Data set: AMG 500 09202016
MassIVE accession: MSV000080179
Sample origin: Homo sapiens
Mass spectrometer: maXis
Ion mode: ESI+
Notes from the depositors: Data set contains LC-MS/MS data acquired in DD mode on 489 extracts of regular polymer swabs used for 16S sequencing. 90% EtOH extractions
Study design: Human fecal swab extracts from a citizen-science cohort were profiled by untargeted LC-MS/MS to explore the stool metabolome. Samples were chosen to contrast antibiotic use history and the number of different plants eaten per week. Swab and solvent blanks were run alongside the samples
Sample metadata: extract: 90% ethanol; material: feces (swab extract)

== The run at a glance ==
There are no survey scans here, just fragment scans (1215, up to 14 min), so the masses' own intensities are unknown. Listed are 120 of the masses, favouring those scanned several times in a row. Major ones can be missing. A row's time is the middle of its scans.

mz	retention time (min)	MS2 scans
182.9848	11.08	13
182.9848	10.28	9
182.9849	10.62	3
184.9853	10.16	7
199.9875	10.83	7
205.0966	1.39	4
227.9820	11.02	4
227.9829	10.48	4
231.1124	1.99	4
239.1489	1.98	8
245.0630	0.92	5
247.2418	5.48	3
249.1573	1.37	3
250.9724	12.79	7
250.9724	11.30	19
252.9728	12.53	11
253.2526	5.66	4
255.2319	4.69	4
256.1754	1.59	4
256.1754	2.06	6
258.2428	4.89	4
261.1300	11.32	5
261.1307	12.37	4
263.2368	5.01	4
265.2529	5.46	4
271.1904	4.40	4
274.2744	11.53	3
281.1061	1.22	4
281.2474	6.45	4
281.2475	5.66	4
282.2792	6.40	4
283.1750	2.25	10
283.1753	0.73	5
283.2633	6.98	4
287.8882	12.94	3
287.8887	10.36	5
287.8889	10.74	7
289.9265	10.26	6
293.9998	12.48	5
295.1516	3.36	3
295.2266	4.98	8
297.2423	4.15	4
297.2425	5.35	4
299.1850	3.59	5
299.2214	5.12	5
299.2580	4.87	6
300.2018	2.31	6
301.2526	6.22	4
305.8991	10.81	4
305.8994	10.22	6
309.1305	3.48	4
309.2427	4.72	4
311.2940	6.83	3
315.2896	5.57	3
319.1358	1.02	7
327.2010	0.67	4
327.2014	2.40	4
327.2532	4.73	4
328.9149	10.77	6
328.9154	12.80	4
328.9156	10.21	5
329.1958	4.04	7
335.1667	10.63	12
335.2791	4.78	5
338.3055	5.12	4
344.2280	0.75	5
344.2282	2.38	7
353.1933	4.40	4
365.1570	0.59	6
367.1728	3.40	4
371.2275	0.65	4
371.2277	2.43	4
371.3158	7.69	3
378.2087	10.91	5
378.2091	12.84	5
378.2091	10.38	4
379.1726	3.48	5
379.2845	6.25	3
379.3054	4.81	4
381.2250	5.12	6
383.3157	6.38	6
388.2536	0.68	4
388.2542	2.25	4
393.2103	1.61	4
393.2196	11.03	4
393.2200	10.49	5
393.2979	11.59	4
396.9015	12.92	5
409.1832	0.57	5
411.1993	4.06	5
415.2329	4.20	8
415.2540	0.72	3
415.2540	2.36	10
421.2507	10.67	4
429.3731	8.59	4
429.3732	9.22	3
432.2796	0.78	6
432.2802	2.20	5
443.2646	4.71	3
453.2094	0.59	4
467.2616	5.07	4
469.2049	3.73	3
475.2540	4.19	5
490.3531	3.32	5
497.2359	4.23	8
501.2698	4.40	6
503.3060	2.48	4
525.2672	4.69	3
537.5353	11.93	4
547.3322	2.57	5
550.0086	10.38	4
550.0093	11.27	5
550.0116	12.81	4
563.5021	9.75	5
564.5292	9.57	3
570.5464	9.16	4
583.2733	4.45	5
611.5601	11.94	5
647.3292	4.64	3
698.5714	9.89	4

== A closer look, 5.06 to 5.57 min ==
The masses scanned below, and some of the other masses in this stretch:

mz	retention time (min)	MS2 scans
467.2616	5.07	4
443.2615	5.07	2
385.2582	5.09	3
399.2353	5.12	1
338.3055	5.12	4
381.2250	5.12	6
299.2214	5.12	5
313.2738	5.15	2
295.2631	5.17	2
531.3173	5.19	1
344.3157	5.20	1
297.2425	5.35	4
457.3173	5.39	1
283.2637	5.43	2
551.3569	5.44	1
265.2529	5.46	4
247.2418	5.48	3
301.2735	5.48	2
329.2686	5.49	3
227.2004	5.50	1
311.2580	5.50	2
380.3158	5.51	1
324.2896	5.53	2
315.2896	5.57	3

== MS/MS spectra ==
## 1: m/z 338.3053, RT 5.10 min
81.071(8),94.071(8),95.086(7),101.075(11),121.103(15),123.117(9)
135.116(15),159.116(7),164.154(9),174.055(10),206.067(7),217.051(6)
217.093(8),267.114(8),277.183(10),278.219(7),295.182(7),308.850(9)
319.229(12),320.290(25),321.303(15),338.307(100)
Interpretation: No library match. No confident formula. Low-mass fragments fit 135.116 C10H15+, 95.086 C7H11+.

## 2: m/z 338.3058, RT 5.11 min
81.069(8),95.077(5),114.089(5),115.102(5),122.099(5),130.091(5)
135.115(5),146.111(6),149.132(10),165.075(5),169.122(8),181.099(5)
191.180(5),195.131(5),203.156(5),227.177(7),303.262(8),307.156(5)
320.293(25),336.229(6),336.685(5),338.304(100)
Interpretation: The ion is C21H40NO2+.

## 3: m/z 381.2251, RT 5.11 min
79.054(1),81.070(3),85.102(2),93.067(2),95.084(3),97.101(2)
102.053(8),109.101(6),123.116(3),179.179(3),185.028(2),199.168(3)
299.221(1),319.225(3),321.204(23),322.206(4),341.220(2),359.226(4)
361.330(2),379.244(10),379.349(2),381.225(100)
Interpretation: Ion formula probably C19H34NaO6+.
Peak assignments: m/z 79.054 C6H7+; m/z 81.070 C6H9+; m/z 95.084 C7H11+; m/z 97.101 C7H13+; m/z 109.101 C8H13+; m/z 123.116 C9H15+; m/z 179.179 C13H23+; m/z 199.168 C12H23O2+; m/z 299.221 C17H31O4+; m/z 321.204 C19H29O4+; m/z 381.225 precursor

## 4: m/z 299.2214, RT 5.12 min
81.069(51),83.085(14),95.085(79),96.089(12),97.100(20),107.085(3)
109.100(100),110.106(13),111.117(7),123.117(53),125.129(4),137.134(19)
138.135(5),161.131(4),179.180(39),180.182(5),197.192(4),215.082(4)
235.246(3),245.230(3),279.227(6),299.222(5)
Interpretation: Ion formula probably C17H31O4+. A better scan would help confirm this.
Peak assignments: m/z 81.069 C6H9+; m/z 83.085 C6H11+; m/z 95.085 C7H11+; m/z 97.100 C7H13+; m/z 109.100 C8H13+; m/z 111.117 C8H15+; m/z 123.117 C9H15+; m/z 299.222 precursor

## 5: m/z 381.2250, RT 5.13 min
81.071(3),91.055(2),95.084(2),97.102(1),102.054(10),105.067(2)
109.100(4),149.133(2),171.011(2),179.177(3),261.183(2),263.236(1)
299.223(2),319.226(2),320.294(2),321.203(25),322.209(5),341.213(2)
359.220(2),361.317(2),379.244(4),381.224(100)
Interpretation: Ion formula probably C19H34NaO6+.
Peak assignments: m/z 91.055 C7H7+; m/z 109.100 C8H13+; m/z 149.133 C11H17+; m/z 261.183 C17H25O2+; m/z 263.236 C18H31O+; m/z 321.203 C19H29O4+; m/z 381.224 precursor

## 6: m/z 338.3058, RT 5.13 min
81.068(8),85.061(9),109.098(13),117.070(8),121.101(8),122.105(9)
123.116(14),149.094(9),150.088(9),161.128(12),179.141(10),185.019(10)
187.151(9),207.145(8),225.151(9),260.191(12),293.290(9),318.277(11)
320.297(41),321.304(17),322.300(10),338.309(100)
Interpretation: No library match. No confident formula. Low-mass fragments fit 123.116 C9H15+, 121.101 C9H13+.

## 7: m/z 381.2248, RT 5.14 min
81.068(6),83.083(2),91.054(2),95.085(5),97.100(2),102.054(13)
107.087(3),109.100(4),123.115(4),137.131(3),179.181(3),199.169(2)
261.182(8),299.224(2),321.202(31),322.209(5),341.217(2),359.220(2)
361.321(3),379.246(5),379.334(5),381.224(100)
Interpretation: Ion formula probably C19H34NaO6+.
Peak assignments: m/z 91.054 C7H7+; m/z 95.085 C7H11+; m/z 97.100 C7H13+; m/z 109.100 C8H13+; m/z 137.131 C10H17+; m/z 199.169 C12H23O2+; m/z 261.182 C15H26NaO2+; m/z 321.202 C17H30NaO4+; m/z 381.224 precursor

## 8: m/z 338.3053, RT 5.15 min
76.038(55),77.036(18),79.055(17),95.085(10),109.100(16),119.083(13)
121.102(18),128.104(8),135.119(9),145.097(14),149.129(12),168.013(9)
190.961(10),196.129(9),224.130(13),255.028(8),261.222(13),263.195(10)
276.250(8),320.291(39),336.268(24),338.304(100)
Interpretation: The ion is C21H40NO2+.

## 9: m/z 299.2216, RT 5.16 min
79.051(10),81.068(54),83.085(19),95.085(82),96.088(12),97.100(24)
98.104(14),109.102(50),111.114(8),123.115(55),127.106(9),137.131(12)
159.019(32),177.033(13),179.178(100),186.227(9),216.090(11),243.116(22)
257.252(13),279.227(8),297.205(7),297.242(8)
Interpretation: The ion is C17H31O4+. A better scan would help confirm this.
Peak assignments: m/z 83.085 C6H11+; m/z 95.085 C7H11+; m/z 97.100 C7H13+; m/z 109.102 C8H13+; m/z 179.178 C13H23+

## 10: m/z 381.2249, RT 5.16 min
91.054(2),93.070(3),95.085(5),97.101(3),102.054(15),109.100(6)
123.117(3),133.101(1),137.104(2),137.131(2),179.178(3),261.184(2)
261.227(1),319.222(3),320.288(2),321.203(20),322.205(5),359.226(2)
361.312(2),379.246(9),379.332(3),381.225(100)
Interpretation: Ion formula probably C19H34NaO6+.
Peak assignments: m/z 91.054 C7H7+; m/z 93.070 C7H9+; m/z 95.085 C7H11+; m/z 97.101 C7H13+; m/z 109.100 C8H13+; m/z 133.101 C10H13+; m/z 137.131 C10H17+; m/z 179.178 C13H23+; m/z 261.184 C17H25O2+; m/z 319.222 C18H32NaO3+; m/z 321.203 C17H30NaO4+; m/z 381.225 precursor

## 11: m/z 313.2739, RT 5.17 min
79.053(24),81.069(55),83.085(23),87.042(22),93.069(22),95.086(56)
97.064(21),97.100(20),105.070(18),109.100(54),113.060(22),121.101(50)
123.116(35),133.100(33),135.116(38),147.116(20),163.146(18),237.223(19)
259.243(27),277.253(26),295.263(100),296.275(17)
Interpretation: The ion is C19H37O3+.
Peak assignments: m/z 79.053 C6H7+; m/z 81.069 C6H9+; m/z 83.085 C6H11+; m/z 93.069 C7H9+; m/z 95.086 C7H11+; m/z 97.064 C6H9O+; m/z 97.100 C7H13+; m/z 105.070 C8H9+; m/z 109.100 C8H13+; m/z 113.060 C6H9O2+; m/z 121.101 C9H13+; m/z 123.116 C9H15+; m/z 133.100 C10H13+; m/z 135.116 C10H15+; m/z 147.116 C11H15+

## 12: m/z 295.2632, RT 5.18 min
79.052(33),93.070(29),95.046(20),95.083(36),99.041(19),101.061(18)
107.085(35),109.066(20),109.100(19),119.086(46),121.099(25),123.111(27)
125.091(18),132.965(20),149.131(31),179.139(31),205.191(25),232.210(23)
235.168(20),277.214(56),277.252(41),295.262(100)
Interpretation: Ion formula probably C19H35O2+. Some main peaks are unassigned, so the spectrum may be mixed.

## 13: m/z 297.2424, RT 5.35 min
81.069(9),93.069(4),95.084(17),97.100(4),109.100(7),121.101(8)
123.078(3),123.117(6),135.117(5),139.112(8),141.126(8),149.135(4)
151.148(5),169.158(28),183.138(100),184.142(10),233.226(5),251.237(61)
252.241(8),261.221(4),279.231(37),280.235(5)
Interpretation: C18H33O3+; most likely C18H32O3 as [M+H]+. No structure assigned.
Peak assignments: m/z 81.069 C6H9+; m/z 93.069 C7H9+; m/z 95.084 C7H11+; m/z 97.100 C7H13+; m/z 109.100 C8H13+; m/z 121.101 C9H13+; m/z 123.117 C9H15+; m/z 135.117 C10H15+; m/z 141.126 C9H17O+; m/z 151.148 C11H19+; m/z 169.158 C11H21O+; m/z 183.138 C11H19O2+; m/z 233.226 C17H29+; m/z 261.221 C18H29O+; m/z 279.231 C18H31O2+

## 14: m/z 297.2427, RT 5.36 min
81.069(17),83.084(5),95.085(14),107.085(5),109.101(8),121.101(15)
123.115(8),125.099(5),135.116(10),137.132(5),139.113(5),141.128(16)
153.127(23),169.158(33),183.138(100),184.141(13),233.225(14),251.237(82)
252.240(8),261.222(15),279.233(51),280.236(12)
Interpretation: C18H33O3+; most likely C18H32O3 as [M+H]+. No structure assigned.
Peak assignments: m/z 81.069 C6H9+; m/z 95.085 C7H11+; m/z 107.085 C8H11+; m/z 109.101 C8H13+; m/z 121.101 C9H13+; m/z 123.115 C9H15+; m/z 135.116 C10H15+; m/z 137.132 C10H17+; m/z 153.127 C10H17O+; m/z 169.158 C11H21O+; m/z 183.138 C11H19O2+; m/z 233.225 C17H29+

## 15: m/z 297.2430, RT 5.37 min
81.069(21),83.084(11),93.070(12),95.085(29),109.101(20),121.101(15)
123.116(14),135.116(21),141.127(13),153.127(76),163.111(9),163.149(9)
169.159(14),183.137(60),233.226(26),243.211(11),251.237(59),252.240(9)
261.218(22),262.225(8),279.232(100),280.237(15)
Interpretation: C18H33O3+; most likely C18H32O3 as [M+H]+. No structure assigned.
Peak assignments: m/z 81.069 C6H9+; m/z 93.070 C7H9+; m/z 95.085 C7H11+; m/z 109.101 C8H13+; m/z 121.101 C9H13+; m/z 123.116 C9H15+; m/z 135.116 C10H15+; m/z 141.127 C9H17O+; m/z 153.127 C10H17O+; m/z 163.111 C11H15O+; m/z 183.137 C11H19O2+; m/z 233.226 C17H29+

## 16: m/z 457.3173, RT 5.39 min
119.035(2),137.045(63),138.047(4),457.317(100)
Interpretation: Ion formula probably C26H41N4O3+.
Peak assignments: m/z 137.045 C5H5N4O+; m/z 457.317 precursor

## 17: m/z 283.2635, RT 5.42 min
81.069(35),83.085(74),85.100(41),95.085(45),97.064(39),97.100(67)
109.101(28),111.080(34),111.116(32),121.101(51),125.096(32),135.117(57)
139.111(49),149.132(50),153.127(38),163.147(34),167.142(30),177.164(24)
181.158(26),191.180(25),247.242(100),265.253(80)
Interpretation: The ion is C18H35O2+.
Peak assignments: m/z 81.069 C6H9+; m/z 83.085 C6H11+; m/z 85.100 C6H13+; m/z 95.085 C7H11+; m/z 97.064 C6H9O+; m/z 97.100 C7H13+; m/z 109.101 C8H13+; m/z 111.080 C7H11O+; m/z 111.116 C8H15+; m/z 121.101 C9H13+; m/z 125.096 C8H13O+; m/z 135.117 C10H15+; m/z 139.111 C9H15O+; m/z 149.132 C11H17+; m/z 153.127 C10H17O+; m/z 167.142 C11H19O+; m/z 181.158 C12H21O+

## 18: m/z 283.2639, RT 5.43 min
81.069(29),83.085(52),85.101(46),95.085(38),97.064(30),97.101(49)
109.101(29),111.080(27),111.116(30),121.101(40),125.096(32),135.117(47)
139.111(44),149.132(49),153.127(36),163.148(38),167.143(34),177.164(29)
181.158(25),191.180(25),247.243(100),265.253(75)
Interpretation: The ion is C18H35O2+.
Peak assignments: m/z 81.069 C6H9+; m/z 83.085 C6H11+; m/z 85.101 C6H13+; m/z 95.085 C7H11+; m/z 97.064 C6H9O+; m/z 97.101 C7H13+; m/z 109.101 C8H13+; m/z 111.080 C7H11O+; m/z 111.116 C8H15+; m/z 121.101 C9H13+; m/z 125.096 C8H13O+; m/z 135.117 C10H15+; m/z 139.111 C9H15O+; m/z 149.132 C11H17+; m/z 153.127 C10H17O+; m/z 167.143 C11H19O+; m/z 181.158 C12H21O+

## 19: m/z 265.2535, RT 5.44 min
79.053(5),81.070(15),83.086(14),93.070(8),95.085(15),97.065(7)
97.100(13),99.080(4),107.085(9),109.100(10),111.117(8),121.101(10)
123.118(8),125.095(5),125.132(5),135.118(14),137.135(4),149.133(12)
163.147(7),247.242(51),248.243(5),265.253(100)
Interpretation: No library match. No confident formula. Losses from the precursor: H2O to 247.242. Low-mass fragments fit 163.147 C12H19+, 125.132 C9H17+, 125.095 C8H13O+, 121.101 C9H13+, 111.117 C8H15+, 107.085 C8H11+, 99.080 C6H11O+, 97.100 C7H13+, 97.065 C6H9O+, 95.085 C7H11+, 93.070 C7H9+, 83.086 C6H11+, 81.070 C6H9+.

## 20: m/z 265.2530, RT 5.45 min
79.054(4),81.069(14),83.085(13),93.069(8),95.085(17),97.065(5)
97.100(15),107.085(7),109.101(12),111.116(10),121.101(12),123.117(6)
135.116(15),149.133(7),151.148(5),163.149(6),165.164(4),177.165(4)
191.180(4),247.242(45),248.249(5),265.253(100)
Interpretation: The ion is C18H33O+. Likely class: Fatty Acyls.
Peak assignments: m/z 79.054 C6H7+; m/z 81.069 C6H9+; m/z 83.085 C6H11+; m/z 93.069 C7H9+; m/z 95.085 C7H11+; m/z 97.065 C6H9O+; m/z 97.100 C7H13+; m/z 107.085 C8H11+; m/z 109.101 C8H13+; m/z 111.116 C8H15+; m/z 121.101 C9H13+; m/z 123.117 C9H15+; m/z 135.116 C10H15+; m/z 165.164 C12H21+; m/z 265.253 precursor

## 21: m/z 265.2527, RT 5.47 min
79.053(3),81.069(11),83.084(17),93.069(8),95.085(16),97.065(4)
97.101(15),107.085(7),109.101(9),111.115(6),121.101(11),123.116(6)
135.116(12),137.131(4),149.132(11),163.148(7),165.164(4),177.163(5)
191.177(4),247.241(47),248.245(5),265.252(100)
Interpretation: The ion is C18H33O+.
Peak assignments: m/z 79.053 C6H7+; m/z 81.069 C6H9+; m/z 83.084 C6H11+; m/z 93.069 C7H9+; m/z 95.085 C7H11+; m/z 97.065 C6H9O+; m/z 97.101 C7H13+; m/z 107.085 C8H11+; m/z 109.101 C8H13+; m/z 111.115 C8H15+; m/z 121.101 C9H13+; m/z 123.116 C9H15+; m/z 135.116 C10H15+; m/z 137.131 C10H17+; m/z 149.132 C11H17+; m/z 163.148 C12H19+; m/z 177.163 C13H21+; m/z 247.241 C18H31+; m/z 265.252 precursor

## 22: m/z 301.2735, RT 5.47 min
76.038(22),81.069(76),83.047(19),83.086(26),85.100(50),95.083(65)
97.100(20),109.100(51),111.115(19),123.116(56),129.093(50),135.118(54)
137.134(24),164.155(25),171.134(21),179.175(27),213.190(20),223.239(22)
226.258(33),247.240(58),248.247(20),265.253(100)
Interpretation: Ion formula probably C18H37O3+.

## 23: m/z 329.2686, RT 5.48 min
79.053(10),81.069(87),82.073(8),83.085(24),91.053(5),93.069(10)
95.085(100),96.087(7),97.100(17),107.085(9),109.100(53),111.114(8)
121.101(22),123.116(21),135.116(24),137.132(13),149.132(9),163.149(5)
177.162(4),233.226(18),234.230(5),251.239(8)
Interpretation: Tentatively Avocadene 1-acetate, C=CCCCCCCCCCCCC(O)CC(O)COC(C)=O or a related isomer (C19H36O4, [M+H]+).
Peak assignments: m/z 79.053 C6H7+; m/z 81.069 C6H9+; m/z 83.085 C6H11+; m/z 91.053 C7H7+; m/z 93.069 C7H9+; m/z 95.085 C7H11+; m/z 97.100 C7H13+; m/z 107.085 C8H11+; m/z 121.101 C9H13+; m/z 123.116 C9H15+; m/z 135.116 C10H15+; m/z 137.132 C10H17+; m/z 149.132 C11H17+; m/z 177.162 C13H21+; m/z 233.226 C17H29+

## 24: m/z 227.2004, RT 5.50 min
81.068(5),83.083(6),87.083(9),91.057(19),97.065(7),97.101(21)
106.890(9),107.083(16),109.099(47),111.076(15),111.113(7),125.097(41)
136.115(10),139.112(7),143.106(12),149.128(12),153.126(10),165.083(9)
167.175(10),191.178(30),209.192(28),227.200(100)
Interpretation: The ion is C14H27O2+.

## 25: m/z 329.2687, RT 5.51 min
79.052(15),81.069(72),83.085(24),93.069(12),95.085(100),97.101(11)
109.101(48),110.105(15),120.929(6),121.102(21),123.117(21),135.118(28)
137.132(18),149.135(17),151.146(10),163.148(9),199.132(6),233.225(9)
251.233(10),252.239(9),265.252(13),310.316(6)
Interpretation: Tentatively Avocadene 1-acetate, C=CCCCCCCCCCCCC(O)CC(O)COC(C)=O or a related isomer (C19H36O4, [M+H]+).
Peak assignments: m/z 81.069 C6H9+; m/z 83.085 C6H11+; m/z 93.069 C7H9+; m/z 95.085 C7H11+; m/z 97.101 C7H13+; m/z 109.101 C8H13+; m/z 137.132 C10H17+; m/z 163.148 C12H19+; m/z 199.132 C11H19O3+; m/z 233.225 C17H29+; m/z 265.252 C18H33O+

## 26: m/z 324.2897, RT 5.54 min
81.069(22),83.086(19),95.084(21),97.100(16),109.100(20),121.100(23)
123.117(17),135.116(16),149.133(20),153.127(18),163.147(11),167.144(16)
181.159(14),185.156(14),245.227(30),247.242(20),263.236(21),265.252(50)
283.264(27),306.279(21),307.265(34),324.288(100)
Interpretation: The ion is C20H38NO2+.

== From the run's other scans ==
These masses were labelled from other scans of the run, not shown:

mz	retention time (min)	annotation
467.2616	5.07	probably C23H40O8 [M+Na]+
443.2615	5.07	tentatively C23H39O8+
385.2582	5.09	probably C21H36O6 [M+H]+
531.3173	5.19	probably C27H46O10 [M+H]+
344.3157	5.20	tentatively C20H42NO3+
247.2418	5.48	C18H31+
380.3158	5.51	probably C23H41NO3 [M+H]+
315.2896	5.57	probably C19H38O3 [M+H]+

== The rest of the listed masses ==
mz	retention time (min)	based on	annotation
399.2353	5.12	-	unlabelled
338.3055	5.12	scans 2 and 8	probably C21H40NO2+
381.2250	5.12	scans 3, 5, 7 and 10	tentatively C19H34NaO6+
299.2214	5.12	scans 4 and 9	tentatively C17H31O4+
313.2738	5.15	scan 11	C19H37O3+
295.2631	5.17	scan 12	tentatively C19H35O2+ (the spectrum may be mixed)
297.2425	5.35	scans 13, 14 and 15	probably C18H32O3 [M+H]+
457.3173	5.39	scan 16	tentatively C26H41N4O3+
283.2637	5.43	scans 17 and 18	C18H35O2+
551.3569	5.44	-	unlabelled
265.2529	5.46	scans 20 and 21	C18H33O+
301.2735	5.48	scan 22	tentatively C18H37O3+
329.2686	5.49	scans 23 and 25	tentatively Avocadene 1-acetate or an isomer, C19H36O4 [M+H]+
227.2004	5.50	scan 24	probably C14H27O2+
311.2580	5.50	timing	probably [M+H-H2O]+ of the molecule that gives 329.2686 (tentatively Avocadene 1-acetate or an isomer)
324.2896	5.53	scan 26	probably C20H38NO2+

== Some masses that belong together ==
- At 5.49 min, 2 masses probably come from one molecule, tentatively Avocadene 1-acetate or an isomer (C19H36O4): 329.2686 [M+H]+ and 311.2580 [M+H-H2O]+.